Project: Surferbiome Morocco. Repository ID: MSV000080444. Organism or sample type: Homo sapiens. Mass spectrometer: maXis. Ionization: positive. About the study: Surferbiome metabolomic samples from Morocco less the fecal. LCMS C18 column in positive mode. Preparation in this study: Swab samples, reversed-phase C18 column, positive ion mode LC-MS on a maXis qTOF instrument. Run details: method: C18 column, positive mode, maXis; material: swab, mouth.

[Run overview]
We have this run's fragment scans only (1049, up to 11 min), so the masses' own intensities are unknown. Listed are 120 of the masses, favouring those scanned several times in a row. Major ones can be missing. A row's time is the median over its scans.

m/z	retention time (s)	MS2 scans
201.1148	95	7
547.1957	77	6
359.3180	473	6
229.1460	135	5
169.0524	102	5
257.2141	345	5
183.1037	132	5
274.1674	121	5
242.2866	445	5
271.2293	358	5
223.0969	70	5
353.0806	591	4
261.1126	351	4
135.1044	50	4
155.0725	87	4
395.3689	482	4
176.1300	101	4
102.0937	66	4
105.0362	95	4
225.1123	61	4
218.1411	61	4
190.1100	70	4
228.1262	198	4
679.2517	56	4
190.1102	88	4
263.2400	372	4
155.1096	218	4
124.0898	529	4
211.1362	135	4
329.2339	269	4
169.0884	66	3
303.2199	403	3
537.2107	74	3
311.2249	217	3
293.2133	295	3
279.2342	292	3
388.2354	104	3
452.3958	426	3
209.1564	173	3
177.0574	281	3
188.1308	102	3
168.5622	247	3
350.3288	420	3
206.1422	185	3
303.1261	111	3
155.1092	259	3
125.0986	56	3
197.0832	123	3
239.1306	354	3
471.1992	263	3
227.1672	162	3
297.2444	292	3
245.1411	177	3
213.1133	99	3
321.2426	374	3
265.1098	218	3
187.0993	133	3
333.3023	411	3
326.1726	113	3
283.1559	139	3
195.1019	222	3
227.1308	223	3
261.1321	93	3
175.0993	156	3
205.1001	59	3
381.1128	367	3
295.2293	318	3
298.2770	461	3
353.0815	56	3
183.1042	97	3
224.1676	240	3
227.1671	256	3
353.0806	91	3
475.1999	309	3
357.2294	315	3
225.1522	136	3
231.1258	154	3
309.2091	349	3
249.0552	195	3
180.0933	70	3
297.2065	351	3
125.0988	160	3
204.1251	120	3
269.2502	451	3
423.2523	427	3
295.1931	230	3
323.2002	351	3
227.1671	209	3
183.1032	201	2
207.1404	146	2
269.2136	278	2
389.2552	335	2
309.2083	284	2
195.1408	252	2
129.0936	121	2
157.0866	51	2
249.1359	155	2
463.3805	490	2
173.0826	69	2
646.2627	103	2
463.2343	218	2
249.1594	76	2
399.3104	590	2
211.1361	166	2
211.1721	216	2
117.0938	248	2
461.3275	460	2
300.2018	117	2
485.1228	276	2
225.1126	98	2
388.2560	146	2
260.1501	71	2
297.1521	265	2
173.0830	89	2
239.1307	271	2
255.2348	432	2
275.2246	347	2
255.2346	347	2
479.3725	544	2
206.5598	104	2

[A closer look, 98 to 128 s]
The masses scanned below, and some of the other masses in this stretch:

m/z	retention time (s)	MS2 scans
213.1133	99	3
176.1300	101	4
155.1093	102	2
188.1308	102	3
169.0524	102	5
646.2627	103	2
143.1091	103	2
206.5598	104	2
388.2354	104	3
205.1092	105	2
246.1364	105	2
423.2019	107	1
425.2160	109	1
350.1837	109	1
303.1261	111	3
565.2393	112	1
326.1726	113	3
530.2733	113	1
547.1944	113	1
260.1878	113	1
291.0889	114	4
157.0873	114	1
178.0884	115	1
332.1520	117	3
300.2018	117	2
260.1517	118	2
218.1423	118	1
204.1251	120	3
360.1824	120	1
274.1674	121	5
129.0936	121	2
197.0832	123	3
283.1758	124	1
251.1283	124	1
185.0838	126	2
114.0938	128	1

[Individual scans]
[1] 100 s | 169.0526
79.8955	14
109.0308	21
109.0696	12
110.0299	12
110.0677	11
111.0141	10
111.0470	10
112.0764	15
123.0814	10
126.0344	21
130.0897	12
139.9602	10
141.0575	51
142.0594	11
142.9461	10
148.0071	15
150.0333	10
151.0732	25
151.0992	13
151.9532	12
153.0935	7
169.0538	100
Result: Mass differences fit CO to 141.0575, C2H4O2 to 109.0308. No formula scored well. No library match.

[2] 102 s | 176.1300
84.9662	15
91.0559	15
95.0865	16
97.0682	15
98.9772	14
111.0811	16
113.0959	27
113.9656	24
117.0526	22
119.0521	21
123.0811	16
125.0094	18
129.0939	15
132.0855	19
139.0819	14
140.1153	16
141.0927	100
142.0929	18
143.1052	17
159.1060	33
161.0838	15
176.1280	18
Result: Mass differences fit H2O + NH3 to 141.0927. Composition C8H18NO3+; not identified further. Some main peaks are unassigned, so the spectrum may be mixed.

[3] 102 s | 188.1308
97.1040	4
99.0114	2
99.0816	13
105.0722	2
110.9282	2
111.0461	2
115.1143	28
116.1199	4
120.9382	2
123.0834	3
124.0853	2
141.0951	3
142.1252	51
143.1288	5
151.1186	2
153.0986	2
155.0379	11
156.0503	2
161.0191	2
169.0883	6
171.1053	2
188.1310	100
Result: Mass differences fit CH2O2 to 142.1252. Assigned ions: 142.1252 C8H16NO+, 115.1143 C7H15O+, 111.0461 C6H7O2+, 99.0816 C6H11O+. Ion C9H18NO3+, likely [M+H]+ of C9H17NO3; structure open.

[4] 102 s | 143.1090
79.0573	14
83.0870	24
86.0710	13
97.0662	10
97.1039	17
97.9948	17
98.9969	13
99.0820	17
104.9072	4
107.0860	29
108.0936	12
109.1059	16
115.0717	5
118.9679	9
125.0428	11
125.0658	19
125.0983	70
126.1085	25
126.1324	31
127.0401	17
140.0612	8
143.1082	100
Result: Mass differences fit H2O to 125.0983, CH2O2 to 97.1039, C2H6O to 97.0662, C2H4O2 to 83.0870. Fragment formulas: 125.0983 C8H13O+, 107.0860 C8H11+, 99.0820 C6H11O+, 97.0662 C6H9O+, 83.0870 C6H11+. Ion C8H15O2+, likely [M+H]+ of C8H14O2; structure open.

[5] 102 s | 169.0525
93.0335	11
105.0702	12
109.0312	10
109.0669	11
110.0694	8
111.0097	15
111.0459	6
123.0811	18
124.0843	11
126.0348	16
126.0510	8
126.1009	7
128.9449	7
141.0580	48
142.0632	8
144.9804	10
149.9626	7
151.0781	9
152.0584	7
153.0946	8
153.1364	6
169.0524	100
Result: Mass differences fit CO to 141.0580, C2H4O2 to 109.0312. Composition C8H9O4+; not identified further. A better scan would help confirm this.

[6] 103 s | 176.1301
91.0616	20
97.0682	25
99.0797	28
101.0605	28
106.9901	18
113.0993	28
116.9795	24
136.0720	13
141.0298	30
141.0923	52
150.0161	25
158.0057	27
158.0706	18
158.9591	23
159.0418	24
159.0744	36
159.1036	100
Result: Mass differences fit NH3 to 159.1036, H2O + NH3 to 141.0923. Assigned ions: 159.1036 C8H15O3+, 141.0923 C8H13O2+, 101.0605 C5H9O2+. Composition C8H18NO3+; not identified further. Some main peaks are unassigned, so the spectrum may be mixed.

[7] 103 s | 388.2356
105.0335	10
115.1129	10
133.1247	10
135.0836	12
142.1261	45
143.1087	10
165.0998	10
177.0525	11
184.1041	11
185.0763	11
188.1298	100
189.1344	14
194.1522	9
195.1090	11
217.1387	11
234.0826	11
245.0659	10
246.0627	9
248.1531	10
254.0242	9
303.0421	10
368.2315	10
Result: Fragment formulas: 188.1298 C9H18NO3+, 133.1247 C7H17O2+. Ion formula probably C19H34NO7+.

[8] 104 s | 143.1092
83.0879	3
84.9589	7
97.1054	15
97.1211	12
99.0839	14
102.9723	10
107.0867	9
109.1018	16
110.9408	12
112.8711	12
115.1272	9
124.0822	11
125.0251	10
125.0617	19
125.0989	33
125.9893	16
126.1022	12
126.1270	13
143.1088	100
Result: Mass differences fit H2O to 125.0989. Ion formula probably C8H15O2+. A better scan would help confirm this.

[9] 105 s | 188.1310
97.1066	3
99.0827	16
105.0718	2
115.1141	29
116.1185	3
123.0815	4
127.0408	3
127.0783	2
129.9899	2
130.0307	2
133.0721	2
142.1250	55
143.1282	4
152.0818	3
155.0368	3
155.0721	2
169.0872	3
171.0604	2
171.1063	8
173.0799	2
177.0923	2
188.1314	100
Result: Mass differences fit CH2O2 to 142.1250. Ion C9H18NO3+, likely [M+H]+ of C9H17NO3; structure open. A better scan would help confirm this.

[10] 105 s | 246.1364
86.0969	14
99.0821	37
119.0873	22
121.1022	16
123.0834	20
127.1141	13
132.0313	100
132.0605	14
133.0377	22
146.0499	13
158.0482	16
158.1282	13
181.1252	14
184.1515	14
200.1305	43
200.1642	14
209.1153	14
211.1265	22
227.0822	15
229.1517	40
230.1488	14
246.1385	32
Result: Mass differences fit CH2O2 to 200.1305. Ion formula probably C11H20NO5+. A better scan would help confirm this.

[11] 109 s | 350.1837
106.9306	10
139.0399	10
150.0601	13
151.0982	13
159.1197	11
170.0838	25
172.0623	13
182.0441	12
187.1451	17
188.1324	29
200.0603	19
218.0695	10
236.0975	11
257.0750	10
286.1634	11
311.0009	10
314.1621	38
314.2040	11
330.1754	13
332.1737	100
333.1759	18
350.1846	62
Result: Mass differences fit H2O to 332.1737, 2 H2O to 314.1621, C6H10O5 to 188.1324. Ion formula probably C15H28NO8+. A better scan would help confirm this.

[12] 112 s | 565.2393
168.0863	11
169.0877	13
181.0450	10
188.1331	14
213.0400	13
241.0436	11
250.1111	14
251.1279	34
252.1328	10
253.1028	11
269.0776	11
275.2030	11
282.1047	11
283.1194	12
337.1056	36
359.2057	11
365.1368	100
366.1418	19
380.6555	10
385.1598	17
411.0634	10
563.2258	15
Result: Formula candidates: C22H37N4O13+, score 0.11. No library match.

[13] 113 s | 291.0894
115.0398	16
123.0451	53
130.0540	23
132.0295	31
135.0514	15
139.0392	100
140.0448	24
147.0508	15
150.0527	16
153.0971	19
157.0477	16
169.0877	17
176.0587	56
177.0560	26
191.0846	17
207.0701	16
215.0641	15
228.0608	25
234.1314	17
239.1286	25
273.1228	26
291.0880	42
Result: Composition C15H15O6+; not identified further. A better scan would help confirm this. Some main peaks are unassigned, so the spectrum may be mixed.

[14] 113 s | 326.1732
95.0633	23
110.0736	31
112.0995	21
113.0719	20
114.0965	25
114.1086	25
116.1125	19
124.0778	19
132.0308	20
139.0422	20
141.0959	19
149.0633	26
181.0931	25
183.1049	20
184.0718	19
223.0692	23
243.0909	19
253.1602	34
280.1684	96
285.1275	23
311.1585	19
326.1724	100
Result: Mass differences fit CH2O2 to 280.1684. No formula scored well. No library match.

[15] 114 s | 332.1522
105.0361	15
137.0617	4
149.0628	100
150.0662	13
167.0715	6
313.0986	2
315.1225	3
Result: Ion formula probably C18H22NO5+. A better scan would help confirm this. Some main peaks are unassigned, so the spectrum may be mixed.

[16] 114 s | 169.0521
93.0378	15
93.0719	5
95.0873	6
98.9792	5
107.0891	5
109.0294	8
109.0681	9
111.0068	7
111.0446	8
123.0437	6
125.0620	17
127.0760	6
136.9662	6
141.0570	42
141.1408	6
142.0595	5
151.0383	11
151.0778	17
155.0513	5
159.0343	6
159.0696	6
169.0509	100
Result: Mass differences fit CO to 141.0570, CO2 to 125.0620. Assigned product ions: 141.0570 C7H9O3+, 125.0620 C7H9O2+. Ion formula probably C8H9O4+.

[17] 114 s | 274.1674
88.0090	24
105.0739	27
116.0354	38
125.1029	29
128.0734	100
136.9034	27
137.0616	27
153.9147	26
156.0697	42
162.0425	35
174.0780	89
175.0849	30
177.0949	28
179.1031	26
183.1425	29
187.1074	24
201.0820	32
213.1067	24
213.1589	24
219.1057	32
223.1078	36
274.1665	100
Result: Low-mass fragments fit 128.0734 C6H10NO2+. No formula scored well. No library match.

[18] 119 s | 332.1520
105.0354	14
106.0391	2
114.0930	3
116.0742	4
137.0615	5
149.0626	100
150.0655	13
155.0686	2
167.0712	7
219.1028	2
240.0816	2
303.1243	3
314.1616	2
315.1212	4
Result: Assigned ions: 167.0712 C9H11O3+, 149.0626 C9H9O2+, 137.0615 C8H9O2+, 105.0354 C7H5O+. [M+NH4]+ of C18H18O5; probably Diethylene glycol dibenzoate, O=C(OCCOCCOC(=O)c1ccccc1)c1ccccc1 or a near isomer.
Structure candidates for C18H18O5 [M+NH4]+, most likely first:
Diethylene glycol dibenzoate, O=C(OCCOCCOC(=O)c1ccccc1)c1ccccc1 0.46
none of these 0.54

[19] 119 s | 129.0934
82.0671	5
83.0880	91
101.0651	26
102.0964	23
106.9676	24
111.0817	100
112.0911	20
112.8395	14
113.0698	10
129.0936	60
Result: Mass differences fit CH2O2 to 83.0880. Low-mass fragments fit 82.0671 C5H8N+. No formula scored well. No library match.

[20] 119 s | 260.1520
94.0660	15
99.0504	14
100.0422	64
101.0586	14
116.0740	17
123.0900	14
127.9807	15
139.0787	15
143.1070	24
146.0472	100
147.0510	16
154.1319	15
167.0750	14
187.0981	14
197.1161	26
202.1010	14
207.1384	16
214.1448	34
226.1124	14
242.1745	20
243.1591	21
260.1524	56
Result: Mass differences fit CH2O2 to 214.1448. Fragment formulas: 214.1448 C11H20NO3+, 146.0472 C5H8NO4+, 143.1070 C8H15O2+. Ion formula probably C12H22NO5+.

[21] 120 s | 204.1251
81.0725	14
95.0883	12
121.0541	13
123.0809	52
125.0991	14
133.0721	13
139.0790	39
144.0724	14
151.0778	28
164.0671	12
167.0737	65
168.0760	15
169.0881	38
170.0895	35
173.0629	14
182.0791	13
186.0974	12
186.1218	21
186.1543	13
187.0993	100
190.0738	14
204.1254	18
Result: Mass differences fit NH3 to 187.0993, H2O + NH3 to 169.0881. Assigned product ions: 187.0993 C9H15O4+, 169.0881 C9H13O3+, 151.0778 C9H11O2+, 123.0809 C8H11O+. Ion formula probably C9H18NO4+. Some main peaks are unassigned, so the spectrum may be mixed.

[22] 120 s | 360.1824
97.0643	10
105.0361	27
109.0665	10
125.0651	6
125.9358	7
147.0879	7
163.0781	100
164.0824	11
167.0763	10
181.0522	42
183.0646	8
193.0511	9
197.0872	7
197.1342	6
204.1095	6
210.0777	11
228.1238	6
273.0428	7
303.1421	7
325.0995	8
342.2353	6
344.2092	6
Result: Assigned ions: 210.0777 C10H12NO4+, 181.0522 C9H9O4+, 163.0781 C10H11O2+, 109.0665 C7H9O+, 105.0361 C7H5O+, 97.0643 C6H9O+. Ion formula probably C20H26NO5+.

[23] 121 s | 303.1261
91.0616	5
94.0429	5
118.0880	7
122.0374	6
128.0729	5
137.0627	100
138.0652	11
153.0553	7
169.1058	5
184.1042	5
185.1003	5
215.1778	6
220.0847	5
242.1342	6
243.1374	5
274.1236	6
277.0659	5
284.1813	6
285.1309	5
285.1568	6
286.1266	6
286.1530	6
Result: Ion formula probably C17H19O5+. A better scan would help confirm this. Some main peaks are unassigned, so the spectrum may be mixed.

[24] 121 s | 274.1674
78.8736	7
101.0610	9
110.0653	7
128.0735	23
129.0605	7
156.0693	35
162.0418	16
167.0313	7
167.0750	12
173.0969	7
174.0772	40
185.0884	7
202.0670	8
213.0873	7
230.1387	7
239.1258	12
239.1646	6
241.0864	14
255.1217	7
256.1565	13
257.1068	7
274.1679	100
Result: Mass differences fit H2O to 256.1565. No formula scored well. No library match.

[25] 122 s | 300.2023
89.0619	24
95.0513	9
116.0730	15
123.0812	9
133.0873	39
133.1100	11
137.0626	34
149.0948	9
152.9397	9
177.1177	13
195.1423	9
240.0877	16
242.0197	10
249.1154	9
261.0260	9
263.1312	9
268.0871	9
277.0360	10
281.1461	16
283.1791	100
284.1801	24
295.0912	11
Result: [M+NH4]+ of C12H26O7, probably Hexaethylene glycol, OCCOCCOCCOCCOCCOCCO. A better scan would help confirm this.
Structure candidates for C12H26O7 [M+NH4]+, most likely first:
Hexaethylene glycol, OCCOCCOCCOCCOCCOCCO 0.80
none of these 0.20

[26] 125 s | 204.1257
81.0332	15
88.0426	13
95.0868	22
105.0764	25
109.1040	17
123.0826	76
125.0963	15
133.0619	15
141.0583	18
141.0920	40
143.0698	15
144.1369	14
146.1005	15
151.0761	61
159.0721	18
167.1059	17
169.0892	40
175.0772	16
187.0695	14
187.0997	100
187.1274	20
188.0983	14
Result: Mass differences fit NH3 to 187.0997, H2O + NH3 to 169.0892. Fragments: 187.0997 C9H15O4+, 151.0761 C9H11O2+, 141.0920 C8H13O2+, 123.0826 C8H11O+. Ion formula probably C9H18NO4+.

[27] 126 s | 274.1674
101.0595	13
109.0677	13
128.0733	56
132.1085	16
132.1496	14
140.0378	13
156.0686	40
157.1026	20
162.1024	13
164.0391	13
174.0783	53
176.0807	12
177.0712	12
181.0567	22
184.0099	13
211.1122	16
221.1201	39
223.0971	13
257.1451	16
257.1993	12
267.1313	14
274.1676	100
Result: Low-mass fragments fit 132.1496 C6H18N3+, 128.0733 C6H10NO2+. No formula scored well. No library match.

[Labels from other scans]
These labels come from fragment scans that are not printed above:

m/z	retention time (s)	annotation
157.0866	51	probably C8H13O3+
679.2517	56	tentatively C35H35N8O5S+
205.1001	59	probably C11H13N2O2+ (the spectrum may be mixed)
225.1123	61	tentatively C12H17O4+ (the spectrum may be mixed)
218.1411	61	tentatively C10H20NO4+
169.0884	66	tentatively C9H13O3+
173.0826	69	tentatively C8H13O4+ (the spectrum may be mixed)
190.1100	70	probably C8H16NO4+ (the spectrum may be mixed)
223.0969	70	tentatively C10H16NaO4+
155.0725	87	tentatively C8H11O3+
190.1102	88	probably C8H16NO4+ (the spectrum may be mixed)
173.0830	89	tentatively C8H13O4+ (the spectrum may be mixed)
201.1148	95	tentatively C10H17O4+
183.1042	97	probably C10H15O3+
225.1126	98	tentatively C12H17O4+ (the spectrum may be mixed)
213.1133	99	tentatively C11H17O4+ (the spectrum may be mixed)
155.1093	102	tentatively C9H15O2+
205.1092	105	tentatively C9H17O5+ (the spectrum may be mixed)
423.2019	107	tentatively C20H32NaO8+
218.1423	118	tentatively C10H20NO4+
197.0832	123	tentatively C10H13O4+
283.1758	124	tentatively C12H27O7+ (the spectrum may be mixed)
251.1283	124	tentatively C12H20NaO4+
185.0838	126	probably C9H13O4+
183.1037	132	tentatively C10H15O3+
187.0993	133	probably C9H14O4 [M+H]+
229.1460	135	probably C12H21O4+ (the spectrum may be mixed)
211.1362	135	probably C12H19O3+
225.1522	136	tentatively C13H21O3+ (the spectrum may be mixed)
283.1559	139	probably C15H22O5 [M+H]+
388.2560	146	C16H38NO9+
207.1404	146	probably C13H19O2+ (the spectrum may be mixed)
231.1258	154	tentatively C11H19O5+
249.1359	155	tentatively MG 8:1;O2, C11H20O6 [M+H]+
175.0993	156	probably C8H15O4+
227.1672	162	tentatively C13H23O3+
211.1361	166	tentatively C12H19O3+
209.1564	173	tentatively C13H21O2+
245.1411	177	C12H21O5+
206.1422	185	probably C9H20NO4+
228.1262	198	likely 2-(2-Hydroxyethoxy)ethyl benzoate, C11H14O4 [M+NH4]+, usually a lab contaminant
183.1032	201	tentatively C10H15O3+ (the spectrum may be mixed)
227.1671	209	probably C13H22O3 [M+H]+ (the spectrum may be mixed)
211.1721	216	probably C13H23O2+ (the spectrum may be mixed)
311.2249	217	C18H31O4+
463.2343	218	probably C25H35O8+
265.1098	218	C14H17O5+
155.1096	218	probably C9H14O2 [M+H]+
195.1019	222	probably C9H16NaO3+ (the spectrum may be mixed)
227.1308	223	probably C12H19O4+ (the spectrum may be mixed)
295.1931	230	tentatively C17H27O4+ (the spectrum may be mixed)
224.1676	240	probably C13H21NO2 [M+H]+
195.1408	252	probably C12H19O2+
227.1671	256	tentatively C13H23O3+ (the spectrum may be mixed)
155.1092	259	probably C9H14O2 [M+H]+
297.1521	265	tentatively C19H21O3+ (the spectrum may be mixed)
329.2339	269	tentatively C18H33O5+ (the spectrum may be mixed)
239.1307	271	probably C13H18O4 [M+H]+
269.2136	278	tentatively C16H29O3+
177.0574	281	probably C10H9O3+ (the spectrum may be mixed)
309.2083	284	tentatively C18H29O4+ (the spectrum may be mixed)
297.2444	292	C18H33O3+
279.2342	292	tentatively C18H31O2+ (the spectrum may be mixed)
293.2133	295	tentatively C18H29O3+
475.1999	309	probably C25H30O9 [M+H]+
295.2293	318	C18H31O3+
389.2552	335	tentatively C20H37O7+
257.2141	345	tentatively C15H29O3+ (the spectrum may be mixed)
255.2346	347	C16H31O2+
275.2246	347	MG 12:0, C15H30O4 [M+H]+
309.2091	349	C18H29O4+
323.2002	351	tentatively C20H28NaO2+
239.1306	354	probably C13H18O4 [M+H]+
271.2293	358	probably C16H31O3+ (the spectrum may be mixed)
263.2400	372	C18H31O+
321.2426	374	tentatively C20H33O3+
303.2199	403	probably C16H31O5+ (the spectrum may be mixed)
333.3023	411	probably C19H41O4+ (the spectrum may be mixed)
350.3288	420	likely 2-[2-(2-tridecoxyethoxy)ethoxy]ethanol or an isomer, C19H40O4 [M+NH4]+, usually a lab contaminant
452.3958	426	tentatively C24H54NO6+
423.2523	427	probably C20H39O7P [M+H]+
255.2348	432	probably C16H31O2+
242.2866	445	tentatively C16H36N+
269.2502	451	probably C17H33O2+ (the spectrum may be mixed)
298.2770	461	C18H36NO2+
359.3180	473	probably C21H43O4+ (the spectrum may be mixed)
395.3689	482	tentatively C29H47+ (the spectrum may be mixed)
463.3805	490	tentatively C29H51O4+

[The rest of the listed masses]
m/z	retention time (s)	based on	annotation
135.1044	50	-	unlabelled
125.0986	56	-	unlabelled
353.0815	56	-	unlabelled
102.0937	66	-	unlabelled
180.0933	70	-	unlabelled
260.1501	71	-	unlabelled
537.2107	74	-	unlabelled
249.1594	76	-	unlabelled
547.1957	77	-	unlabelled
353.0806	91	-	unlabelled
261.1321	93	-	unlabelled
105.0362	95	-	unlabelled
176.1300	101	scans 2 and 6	probably C8H18NO3+ (the spectrum may be mixed)
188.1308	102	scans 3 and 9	probably C9H17NO3 [M+H]+
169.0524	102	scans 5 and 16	probably C8H9O4+
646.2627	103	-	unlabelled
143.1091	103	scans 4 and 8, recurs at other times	probably C8H14O2 [M+H]+ (perhaps background, or a peak's tail)
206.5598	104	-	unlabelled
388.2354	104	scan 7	tentatively C19H34NO7+
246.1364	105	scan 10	tentatively C11H20NO5+
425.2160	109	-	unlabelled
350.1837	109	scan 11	tentatively C15H28NO8+
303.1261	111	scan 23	tentatively C17H19O5+ (the spectrum may be mixed)
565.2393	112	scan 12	unlabelled
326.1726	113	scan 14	unlabelled
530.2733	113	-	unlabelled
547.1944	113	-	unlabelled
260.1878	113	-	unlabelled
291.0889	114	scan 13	probably C15H15O6+ (the spectrum may be mixed)
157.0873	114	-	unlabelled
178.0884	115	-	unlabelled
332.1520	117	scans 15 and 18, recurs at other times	likely Diethylene glycol dibenzoate or an isomer, C18H18O5 [M+NH4]+, usually a lab contaminant (perhaps background, or a peak's tail)
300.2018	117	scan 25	likely Hexaethylene glycol, C12H26O7 [M+NH4]+, usually a lab contaminant
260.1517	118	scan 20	tentatively C12H22NO5+
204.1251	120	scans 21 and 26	tentatively C9H18NO4+ (the spectrum may be mixed)
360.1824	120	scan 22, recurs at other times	tentatively C20H26NO5+ (perhaps background, or a peak's tail)
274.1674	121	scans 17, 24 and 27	unlabelled
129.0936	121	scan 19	unlabelled
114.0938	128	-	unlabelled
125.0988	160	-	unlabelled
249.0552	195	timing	probably [M+K]+ of the molecule that gives 228.1262 (likely 2-(2-Hydroxyethoxy)ethyl benzoate), usually a lab contaminant
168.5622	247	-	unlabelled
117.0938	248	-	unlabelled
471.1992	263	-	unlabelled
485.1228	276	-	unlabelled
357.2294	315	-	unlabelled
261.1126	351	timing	probably [M+Na]+ of the molecule that gives 239.1306 (C13H18O4)
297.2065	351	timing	probably [M+Na]+ of the molecule that gives 275.2246 (MG 12:0)
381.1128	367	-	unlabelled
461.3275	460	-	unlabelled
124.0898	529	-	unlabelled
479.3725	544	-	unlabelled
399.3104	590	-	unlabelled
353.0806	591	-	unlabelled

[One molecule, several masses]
- At 198 s, 2 masses probably come from one molecule, likely 2-(2-Hydroxyethoxy)ethyl benzoate (C11H14O4), usually a lab contaminant: 228.1262 [M+NH4]+ and 249.0552 [M+K]+.
- At 347 s, 2 masses probably come from one molecule, MG 12:0 (C15H30O4): 275.2246 [M+H]+ and 297.2065 [M+Na]+.
- At 354 s, 2 masses probably come from one molecule, C13H18O4: 239.1306 [M+H]+ and 261.1126 [M+Na]+.